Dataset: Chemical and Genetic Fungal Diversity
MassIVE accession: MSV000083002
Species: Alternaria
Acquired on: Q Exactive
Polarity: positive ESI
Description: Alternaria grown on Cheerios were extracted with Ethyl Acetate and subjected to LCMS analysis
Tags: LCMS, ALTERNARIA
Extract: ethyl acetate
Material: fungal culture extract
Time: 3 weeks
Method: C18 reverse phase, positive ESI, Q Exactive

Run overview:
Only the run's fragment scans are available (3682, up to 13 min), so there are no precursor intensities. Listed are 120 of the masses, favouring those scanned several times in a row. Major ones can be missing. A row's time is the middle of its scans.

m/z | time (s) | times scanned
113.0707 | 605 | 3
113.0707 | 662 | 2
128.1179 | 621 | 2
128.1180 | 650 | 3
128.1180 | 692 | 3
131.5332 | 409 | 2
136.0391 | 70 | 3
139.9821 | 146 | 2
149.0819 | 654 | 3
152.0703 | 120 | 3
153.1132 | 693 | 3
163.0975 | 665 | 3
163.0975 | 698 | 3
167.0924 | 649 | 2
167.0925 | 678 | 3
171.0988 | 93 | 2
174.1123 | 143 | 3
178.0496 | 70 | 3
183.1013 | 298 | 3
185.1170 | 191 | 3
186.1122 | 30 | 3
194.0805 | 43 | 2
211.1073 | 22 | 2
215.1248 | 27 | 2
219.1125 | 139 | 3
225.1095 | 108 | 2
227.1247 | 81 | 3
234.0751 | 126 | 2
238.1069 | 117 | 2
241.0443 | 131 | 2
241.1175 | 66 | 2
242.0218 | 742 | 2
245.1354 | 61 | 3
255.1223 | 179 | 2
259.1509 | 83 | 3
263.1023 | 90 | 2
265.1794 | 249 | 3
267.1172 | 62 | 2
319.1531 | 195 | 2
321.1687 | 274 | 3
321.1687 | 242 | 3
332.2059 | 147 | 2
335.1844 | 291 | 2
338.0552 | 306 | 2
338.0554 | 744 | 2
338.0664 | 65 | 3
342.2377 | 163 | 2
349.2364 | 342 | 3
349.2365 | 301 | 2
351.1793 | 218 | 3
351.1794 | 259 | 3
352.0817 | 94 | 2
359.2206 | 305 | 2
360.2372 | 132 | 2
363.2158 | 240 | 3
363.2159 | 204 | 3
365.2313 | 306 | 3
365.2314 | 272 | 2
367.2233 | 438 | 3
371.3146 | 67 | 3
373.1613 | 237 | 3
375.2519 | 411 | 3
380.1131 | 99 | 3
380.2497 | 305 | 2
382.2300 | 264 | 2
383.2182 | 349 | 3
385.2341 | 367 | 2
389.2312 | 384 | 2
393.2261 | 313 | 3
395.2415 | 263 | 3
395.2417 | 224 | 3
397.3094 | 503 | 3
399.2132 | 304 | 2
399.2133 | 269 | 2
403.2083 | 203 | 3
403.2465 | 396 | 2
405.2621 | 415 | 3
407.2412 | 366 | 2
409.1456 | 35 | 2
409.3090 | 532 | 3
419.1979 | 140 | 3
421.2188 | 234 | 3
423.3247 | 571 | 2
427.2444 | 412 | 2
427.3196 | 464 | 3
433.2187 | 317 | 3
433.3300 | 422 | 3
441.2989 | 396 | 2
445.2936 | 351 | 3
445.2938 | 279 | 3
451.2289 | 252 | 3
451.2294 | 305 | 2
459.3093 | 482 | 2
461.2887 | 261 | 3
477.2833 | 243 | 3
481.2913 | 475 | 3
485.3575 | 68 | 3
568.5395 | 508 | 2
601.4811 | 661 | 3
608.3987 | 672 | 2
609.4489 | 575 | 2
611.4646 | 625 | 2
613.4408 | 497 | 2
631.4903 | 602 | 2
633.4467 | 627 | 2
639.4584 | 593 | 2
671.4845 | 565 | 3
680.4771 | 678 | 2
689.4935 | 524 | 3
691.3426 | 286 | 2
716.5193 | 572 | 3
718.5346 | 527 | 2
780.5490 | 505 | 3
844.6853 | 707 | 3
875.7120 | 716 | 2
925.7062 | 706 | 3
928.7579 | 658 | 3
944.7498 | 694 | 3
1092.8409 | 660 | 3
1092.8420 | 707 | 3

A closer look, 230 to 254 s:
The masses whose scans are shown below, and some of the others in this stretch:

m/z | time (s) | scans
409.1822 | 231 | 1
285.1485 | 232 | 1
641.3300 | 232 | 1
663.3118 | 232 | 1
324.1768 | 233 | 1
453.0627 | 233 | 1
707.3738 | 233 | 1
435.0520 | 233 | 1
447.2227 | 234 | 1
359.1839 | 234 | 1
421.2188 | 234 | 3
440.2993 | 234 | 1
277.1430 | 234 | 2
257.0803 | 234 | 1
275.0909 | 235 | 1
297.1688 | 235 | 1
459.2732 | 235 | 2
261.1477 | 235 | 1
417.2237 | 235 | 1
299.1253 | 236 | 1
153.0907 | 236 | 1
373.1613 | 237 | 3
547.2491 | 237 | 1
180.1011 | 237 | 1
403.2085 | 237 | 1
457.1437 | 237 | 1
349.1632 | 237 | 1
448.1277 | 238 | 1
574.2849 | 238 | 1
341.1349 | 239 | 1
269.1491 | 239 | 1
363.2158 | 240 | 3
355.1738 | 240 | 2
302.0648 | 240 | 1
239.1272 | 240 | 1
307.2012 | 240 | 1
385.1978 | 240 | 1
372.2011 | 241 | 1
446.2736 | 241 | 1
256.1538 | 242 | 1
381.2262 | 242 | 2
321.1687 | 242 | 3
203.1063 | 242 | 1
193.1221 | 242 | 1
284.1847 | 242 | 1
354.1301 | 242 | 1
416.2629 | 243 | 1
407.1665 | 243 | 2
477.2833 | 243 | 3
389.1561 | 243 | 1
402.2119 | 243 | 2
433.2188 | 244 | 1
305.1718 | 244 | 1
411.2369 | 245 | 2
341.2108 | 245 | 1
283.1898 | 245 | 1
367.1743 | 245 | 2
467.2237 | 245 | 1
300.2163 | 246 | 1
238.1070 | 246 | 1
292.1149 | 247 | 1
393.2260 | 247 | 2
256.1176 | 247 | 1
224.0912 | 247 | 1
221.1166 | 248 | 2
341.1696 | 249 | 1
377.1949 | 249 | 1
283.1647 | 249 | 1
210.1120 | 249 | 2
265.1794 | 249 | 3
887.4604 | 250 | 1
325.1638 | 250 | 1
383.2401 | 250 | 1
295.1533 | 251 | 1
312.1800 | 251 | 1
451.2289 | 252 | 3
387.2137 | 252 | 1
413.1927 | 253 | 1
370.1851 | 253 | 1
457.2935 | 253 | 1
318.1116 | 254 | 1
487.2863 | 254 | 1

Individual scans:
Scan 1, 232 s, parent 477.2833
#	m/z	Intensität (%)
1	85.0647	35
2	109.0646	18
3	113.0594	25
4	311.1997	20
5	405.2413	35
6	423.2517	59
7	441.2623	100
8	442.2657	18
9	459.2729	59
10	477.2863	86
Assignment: Composition C27H41O7+; not identified further.

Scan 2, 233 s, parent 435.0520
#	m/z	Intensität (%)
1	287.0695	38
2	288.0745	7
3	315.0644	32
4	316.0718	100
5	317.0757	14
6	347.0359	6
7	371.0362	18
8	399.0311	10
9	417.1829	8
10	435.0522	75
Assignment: Neutral losses: 2 H2O to 399.0311, CH2O2 + H2O to 371.0362. Tentative composition C23H15O7S+. This ion alone may not settle the call.

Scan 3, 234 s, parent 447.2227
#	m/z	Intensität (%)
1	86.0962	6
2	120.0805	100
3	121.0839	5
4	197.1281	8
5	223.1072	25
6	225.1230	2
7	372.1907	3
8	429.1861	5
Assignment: Likely formula C22H30N4O6 ([M+H]+, ion C22H31N4O6+). Class: Polypeptides.

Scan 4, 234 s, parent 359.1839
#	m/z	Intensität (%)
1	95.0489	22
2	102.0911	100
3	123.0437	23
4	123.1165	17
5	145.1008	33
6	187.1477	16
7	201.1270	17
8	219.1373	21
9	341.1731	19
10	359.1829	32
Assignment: Neutral losses: H2O to 341.1731. Small ions: 145.1008 C11H13+, 123.1165 C9H15+, 123.0437 C7H7O2+, 102.0911 C5H12NO+, 95.0489 C6H7O+. Formula: undetermined. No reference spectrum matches.

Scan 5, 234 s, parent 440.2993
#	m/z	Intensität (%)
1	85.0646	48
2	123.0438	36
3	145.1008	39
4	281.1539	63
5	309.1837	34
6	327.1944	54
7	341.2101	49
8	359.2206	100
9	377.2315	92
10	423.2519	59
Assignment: Composition C24H42NO6+; not identified further. Class: Prenol lipids.

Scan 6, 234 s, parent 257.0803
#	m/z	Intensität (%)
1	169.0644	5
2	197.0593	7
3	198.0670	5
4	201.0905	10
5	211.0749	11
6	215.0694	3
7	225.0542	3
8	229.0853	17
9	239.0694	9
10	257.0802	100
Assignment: Composition C15H13O4+; not identified further.

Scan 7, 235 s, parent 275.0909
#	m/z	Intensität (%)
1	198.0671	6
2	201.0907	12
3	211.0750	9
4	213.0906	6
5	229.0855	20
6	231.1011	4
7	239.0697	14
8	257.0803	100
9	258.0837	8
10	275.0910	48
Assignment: Composition C15H15O5+; not identified further. Class: Benzopyrans.

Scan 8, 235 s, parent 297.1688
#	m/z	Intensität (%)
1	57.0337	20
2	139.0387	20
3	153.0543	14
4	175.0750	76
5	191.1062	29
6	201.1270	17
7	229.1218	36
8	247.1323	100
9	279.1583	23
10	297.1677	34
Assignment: Composition C16H25O5+; not identified further.

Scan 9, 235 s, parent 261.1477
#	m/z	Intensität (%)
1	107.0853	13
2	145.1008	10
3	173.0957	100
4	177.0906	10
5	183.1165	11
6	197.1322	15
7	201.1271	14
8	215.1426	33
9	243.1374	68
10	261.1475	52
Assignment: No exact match. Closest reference: Terrecyclic Acid, C=C1C(=O)CC2C3CCC(C(=O)O)C12CC3(C)C ([M+H]+ 249.1485), shifted by +12.0000 (+C). That gives C16H20O3 ([M+H]+). The formula is firmer than the structure.

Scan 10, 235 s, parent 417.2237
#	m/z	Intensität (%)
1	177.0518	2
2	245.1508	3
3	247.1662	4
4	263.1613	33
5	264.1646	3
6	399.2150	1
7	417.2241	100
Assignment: Likely formula C22H34O6 ([M+Na]+, ion C22H34NaO6+). Class: Prenol lipids.
Candidates for C22H34O6 [M+Na]+, with the chance of each:
- Guignardone W, COC1CC(O)C2=C(CC3C(C(C)=CCC(O)C(C)(C)O)CCC3(C)O2)C1=O, p=15%
- something else, p=85%

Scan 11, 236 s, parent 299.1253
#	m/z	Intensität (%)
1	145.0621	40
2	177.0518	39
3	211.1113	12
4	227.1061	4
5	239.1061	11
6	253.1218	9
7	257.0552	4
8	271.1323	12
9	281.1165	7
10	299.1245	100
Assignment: Likely formula C16H20O4 ([M+Na]+, ion C16H20NaO4+).

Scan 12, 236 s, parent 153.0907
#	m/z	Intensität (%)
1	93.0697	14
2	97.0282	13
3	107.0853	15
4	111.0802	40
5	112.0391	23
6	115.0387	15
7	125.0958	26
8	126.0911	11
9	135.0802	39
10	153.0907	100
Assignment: Neutral losses: H2O to 135.0802, CO to 125.0958, C2H2O to 111.0802, CH2O2 to 107.0853. Small ions: 135.0802 C9H11O+, 125.0958 C8H13O+, 111.0802 C7H11O+, 107.0853 C8H11+, 93.0697 C7H9+. Formula: undetermined. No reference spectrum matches.

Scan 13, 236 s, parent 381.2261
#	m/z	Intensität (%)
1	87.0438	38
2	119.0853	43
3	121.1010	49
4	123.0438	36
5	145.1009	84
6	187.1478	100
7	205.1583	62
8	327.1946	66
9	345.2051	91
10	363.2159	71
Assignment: Composition C21H33O6+; not identified further. Class: Prenol lipids.

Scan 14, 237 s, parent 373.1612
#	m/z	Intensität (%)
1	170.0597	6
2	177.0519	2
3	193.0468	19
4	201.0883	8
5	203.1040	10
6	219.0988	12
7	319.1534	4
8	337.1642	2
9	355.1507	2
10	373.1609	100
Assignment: Neutral losses: H2O to 355.1507. Likely formula C19H26O6 ([M+Na]+, ion C19H26NaO6+).

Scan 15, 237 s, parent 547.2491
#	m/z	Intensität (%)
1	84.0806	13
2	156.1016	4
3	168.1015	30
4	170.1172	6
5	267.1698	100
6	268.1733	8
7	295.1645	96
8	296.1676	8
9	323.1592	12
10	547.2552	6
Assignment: Small ions: 170.1172 C9H16NO2+, 84.0806 C5H10N+. Tentative formulas, best first: C25H43N2O7S2+, score 0.50. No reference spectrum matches.

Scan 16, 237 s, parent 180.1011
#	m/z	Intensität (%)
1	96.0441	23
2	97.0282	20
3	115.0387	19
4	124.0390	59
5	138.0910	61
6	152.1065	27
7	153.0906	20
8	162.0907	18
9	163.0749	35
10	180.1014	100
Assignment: Neutral losses: NH3 to 163.0749, CO to 152.1065, C2H2O to 138.0910, C4H8 to 124.0390. Tentative composition C10H14NO2+.

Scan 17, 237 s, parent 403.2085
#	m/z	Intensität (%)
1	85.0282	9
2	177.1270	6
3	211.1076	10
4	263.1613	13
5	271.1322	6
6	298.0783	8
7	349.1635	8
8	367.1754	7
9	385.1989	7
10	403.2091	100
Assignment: Neutral losses: H2O to 385.1989. Small ions: 85.0282 C4H5O2+. Formula: undetermined. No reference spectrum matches.

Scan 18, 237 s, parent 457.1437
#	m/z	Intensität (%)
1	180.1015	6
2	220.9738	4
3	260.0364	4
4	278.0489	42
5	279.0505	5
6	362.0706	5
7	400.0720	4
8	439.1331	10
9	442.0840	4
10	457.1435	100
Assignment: Neutral losses: H2O to 439.1331. Formula: undetermined. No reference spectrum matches.

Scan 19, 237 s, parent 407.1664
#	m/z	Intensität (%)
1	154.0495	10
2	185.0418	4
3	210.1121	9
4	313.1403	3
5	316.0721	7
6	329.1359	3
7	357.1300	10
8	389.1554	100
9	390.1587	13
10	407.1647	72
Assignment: Likely formula C19H28O8 ([M+Na]+, ion C19H28NaO8+).

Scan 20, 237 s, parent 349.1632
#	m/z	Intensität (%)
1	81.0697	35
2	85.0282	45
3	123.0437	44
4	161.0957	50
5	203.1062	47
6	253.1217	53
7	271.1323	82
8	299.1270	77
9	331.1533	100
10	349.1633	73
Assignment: Composition C19H25O6+; not identified further.

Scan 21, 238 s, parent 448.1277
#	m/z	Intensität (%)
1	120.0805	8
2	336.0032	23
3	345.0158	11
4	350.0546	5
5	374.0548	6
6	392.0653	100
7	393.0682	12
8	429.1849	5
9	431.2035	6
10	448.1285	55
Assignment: Likely metal adduct ion.

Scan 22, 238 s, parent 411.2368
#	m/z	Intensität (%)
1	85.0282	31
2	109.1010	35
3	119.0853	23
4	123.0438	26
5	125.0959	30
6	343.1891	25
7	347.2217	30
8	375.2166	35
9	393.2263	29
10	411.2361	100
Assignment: Level 4: C22H34O7 | [M+H]+.

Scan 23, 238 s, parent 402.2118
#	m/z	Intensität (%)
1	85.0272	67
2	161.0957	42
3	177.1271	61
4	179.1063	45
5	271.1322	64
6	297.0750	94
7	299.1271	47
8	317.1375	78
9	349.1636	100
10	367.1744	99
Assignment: Elutes with scan 19, and the two masses fit one molecule, C19H28O8, as [M+Na]+ there and [M+NH4]+ here. So this ion is probably C19H32NO8+.

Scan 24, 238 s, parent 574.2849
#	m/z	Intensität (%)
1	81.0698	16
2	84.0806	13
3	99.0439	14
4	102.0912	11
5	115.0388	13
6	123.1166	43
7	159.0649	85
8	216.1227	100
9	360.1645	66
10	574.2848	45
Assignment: Tentative composition C27H44NO12+.

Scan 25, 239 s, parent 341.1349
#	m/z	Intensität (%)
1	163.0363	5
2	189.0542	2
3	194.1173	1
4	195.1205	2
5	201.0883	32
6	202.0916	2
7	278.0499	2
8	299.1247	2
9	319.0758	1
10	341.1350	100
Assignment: Likely formula C18H22O5 ([M+Na]+, ion C18H22NaO5+). This ion alone may not settle the call.

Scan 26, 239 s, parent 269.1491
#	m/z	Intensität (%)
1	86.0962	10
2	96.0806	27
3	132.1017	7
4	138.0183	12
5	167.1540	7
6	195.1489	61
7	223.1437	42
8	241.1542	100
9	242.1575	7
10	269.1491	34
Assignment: Likely formula C13H20N2O4 ([M+H]+, ion C13H21N2O4+).
Candidates for C13H20N2O4 [M+H]+, with the chance of each:
- Gramipiperazine B, CCC(C)C1NC(=O)C2CCCC(C(=O)O)N2C1=O, p=25%
- CC(C)CC1NC(=O)C2CCCC(C(=O)O)N2C1=O (in silico), p=3%
- something else, p=72%

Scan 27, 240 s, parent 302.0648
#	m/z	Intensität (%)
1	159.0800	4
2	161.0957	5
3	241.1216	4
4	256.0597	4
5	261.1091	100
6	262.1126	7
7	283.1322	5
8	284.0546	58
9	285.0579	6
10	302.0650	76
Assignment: Neutral losses: H2O to 284.0546. Likely formula C15H11NO6 ([M+H]+, ion C15H12NO6+).

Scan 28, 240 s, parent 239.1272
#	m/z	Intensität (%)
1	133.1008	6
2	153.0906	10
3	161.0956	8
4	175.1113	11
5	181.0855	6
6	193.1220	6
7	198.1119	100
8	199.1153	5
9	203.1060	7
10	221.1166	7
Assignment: Neutral losses: CH2O2 + H2O to 175.1113. Likely formula C13H18O4 ([M+H]+, ion C13H19O4+). Much of the strong signal is not assigned to this ion.

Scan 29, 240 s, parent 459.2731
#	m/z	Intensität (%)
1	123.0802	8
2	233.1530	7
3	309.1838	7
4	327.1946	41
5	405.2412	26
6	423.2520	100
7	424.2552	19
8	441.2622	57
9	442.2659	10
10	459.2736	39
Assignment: Composition C27H39O6+; not identified further. Class: Steroids and steroid derivatives.

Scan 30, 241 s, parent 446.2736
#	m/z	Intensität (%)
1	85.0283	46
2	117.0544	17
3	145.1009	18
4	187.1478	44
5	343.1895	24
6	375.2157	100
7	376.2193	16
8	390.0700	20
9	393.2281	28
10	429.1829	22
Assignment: Likely formula C22H36O8 ([M+NH4]+, ion C22H40NO8+). This scan alone may not settle the call.

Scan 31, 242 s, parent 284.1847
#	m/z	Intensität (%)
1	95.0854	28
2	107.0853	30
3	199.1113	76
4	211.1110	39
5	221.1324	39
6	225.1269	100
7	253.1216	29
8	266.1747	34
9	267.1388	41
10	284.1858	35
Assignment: Neutral losses: H2O to 266.1747. Composition C15H26NO4+; not identified further.

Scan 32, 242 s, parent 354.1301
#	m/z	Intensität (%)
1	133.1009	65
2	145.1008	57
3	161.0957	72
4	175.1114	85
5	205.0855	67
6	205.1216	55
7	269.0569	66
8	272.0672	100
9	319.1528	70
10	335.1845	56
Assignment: Tentative composition C14H25ClNO7+. This scan alone may not settle the call.

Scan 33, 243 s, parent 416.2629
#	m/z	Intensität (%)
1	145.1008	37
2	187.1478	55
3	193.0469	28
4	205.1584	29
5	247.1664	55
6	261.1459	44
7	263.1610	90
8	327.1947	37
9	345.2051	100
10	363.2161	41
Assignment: Likely formula C21H34O7 ([M+NH4]+, ion C21H38NO7+).

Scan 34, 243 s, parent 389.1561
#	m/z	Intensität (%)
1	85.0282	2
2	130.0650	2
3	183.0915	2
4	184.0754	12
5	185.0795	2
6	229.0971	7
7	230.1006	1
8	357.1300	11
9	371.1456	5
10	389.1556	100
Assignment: Neutral losses: H2O to 371.1456, CH4O to 357.1300. Small ions: 130.0650 C9H8N+, 85.0282 C4H5O2+. Possible markers: 130.0650 (indole methylene). Formula: undetermined. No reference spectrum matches.

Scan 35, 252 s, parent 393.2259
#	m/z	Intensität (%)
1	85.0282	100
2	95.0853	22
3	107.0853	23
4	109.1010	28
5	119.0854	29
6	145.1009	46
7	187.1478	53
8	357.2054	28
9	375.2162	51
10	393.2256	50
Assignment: This mass peaks at the same time as that of scan 22, and together they fit one molecule, C22H34O7, as [M+H]+ there and [M+H-H2O]+ here. The ion is then C22H33O6+.

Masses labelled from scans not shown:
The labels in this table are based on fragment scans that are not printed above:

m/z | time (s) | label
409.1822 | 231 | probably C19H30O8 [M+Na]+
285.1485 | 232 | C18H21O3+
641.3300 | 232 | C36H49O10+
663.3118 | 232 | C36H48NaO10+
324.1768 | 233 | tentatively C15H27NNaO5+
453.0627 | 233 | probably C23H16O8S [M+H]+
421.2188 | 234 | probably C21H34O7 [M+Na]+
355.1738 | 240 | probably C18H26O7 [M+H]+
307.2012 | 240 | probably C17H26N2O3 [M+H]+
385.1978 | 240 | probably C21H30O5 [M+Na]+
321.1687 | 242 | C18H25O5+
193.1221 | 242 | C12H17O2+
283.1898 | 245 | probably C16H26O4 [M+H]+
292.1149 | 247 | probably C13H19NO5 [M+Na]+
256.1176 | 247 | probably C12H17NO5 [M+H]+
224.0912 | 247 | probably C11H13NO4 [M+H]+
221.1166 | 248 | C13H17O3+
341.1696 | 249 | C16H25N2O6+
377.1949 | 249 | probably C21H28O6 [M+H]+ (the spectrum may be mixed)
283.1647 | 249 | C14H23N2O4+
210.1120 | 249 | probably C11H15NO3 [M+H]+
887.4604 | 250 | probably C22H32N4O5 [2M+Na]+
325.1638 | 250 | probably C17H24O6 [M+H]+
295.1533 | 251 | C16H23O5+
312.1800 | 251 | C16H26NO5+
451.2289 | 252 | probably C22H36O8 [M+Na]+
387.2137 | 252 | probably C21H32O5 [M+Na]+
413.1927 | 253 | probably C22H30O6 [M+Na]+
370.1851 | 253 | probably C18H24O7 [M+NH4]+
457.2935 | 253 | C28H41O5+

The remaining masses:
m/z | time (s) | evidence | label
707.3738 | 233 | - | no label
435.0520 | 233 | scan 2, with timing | probably [M+H-H2O]+ of the molecule that gives 453.0627 (C23H16O8S)
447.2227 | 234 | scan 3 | probably C22H30N4O6 [M+H]+
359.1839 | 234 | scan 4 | no label
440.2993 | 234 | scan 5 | C24H42NO6+
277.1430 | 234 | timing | probably [M+H]+ of the molecule that gives 299.1253 (C16H20O4)
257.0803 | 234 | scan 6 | C15H13O4+
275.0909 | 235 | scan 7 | C15H15O5+
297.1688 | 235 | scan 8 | C16H25O5+
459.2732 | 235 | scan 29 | C27H39O6+
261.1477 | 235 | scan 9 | probably C16H20O3 [M+H]+
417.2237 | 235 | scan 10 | probably C22H34O6 [M+Na]+
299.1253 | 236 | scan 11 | probably C16H20O4 [M+Na]+
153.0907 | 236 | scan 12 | no label
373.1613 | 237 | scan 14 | probably C19H26O6 [M+Na]+
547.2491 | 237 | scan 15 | no label
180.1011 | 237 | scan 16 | tentatively C10H14NO2+
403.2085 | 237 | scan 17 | no label
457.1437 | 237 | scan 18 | no label
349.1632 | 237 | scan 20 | C19H25O6+
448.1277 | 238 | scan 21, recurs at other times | probably a metal adduct ion (perhaps background, or a peak's tail)
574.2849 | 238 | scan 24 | tentatively C27H44NO12+
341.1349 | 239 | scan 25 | probably C18H22O5 [M+Na]+
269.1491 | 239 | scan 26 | probably C13H20N2O4 [M+H]+
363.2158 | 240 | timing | probably [M+H-2H2O]+ of the molecule that gives 416.2629 (C21H34O7)
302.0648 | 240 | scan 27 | probably C15H11NO6 [M+H]+
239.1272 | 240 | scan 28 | probably C13H18O4 [M+H]+ (the spectrum may be mixed)
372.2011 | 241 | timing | probably [M+NH4]+ of the molecule that gives 355.1738 (C18H26O7)
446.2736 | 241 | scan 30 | probably C22H36O8 [M+NH4]+
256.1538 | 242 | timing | probably [M+NH4]+ of the molecule that gives 239.1272 (C13H18O4)
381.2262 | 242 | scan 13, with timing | probably [M+H-H2O]+ of the molecule that gives 416.2629 (C21H34O7)
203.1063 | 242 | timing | probably [M+H-2H2O]+ of the molecule that gives 239.1272 (C13H18O4)
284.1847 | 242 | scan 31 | C15H26NO4+
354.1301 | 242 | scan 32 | tentatively C14H25ClNO7+
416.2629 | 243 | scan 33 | probably C21H34O7 [M+NH4]+
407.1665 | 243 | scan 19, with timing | probably [M+Na]+ of the molecule that gives 402.2119 (C19H28O8)
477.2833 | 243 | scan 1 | C27H41O7+
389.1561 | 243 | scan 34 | no label
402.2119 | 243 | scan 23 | probably C19H28O8 [M+NH4]+
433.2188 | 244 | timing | probably [M+Na]+ of the molecule that gives 411.2369 (C22H34O7)
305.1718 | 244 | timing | probably [M+Na]+ of the molecule that gives 283.1898 (C16H26O4)
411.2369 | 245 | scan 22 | probably C22H34O7 [M+H]+
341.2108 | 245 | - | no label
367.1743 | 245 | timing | probably [M+H-H2O]+ of the molecule that gives 402.2119 (C19H28O8)
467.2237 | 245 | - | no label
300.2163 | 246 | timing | probably [M+NH4]+ of the molecule that gives 283.1898 (C16H26O4)
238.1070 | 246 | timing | probably [M+H-H2O]+ of the molecule that gives 256.1176 (C12H17NO5)
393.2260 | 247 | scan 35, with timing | probably [M+H-H2O]+ of the molecule that gives 411.2369 (C22H34O7)
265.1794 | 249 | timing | probably [M+H-H2O]+ of the molecule that gives 283.1898 (C16H26O4)
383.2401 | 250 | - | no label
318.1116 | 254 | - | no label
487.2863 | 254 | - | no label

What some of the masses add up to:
- At 233 s, 2 masses probably come from one molecule, C23H16O8S: 453.0627 [M+H]+ and 435.0520 [M+H-H2O]+.
- At 236 s, 2 masses probably come from one molecule, C16H20O4: 299.1253 [M+Na]+ and 277.1430 [M+H]+.
- At 240 s, 2 masses probably come from one molecule, C18H26O7: 355.1738 [M+H]+ and 372.2011 [M+NH4]+.
- At 240 s, 3 masses probably come from one molecule, C13H18O4: 239.1272 [M+H]+, 256.1538 [M+NH4]+ and 203.1063 [M+H-2H2O]+.
- At 243 s, 3 masses probably come from one molecule, C21H34O7: 416.2629 [M+NH4]+, 381.2262 [M+H-H2O]+ and 363.2158 [M+H-2H2O]+.
- At 243 s, 3 masses probably come from one molecule, C19H28O8: 402.2119 [M+NH4]+, 407.1665 [M+Na]+ and 367.1743 [M+H-H2O]+.
- At 245 s, 3 masses probably come from one molecule, C22H34O7: 411.2369 [M+H]+, 433.2188 [M+Na]+ and 393.2260 [M+H-H2O]+.
- At 245 s, 4 masses probably come from one molecule, C16H26O4: 283.1898 [M+H]+, 305.1718 [M+Na]+, 300.2163 [M+NH4]+ and 265.1794 [M+H-H2O]+.
- At 247 s, 2 masses probably come from one molecule, C12H17NO5: 256.1176 [M+H]+ and 238.1070 [M+H-H2O]+.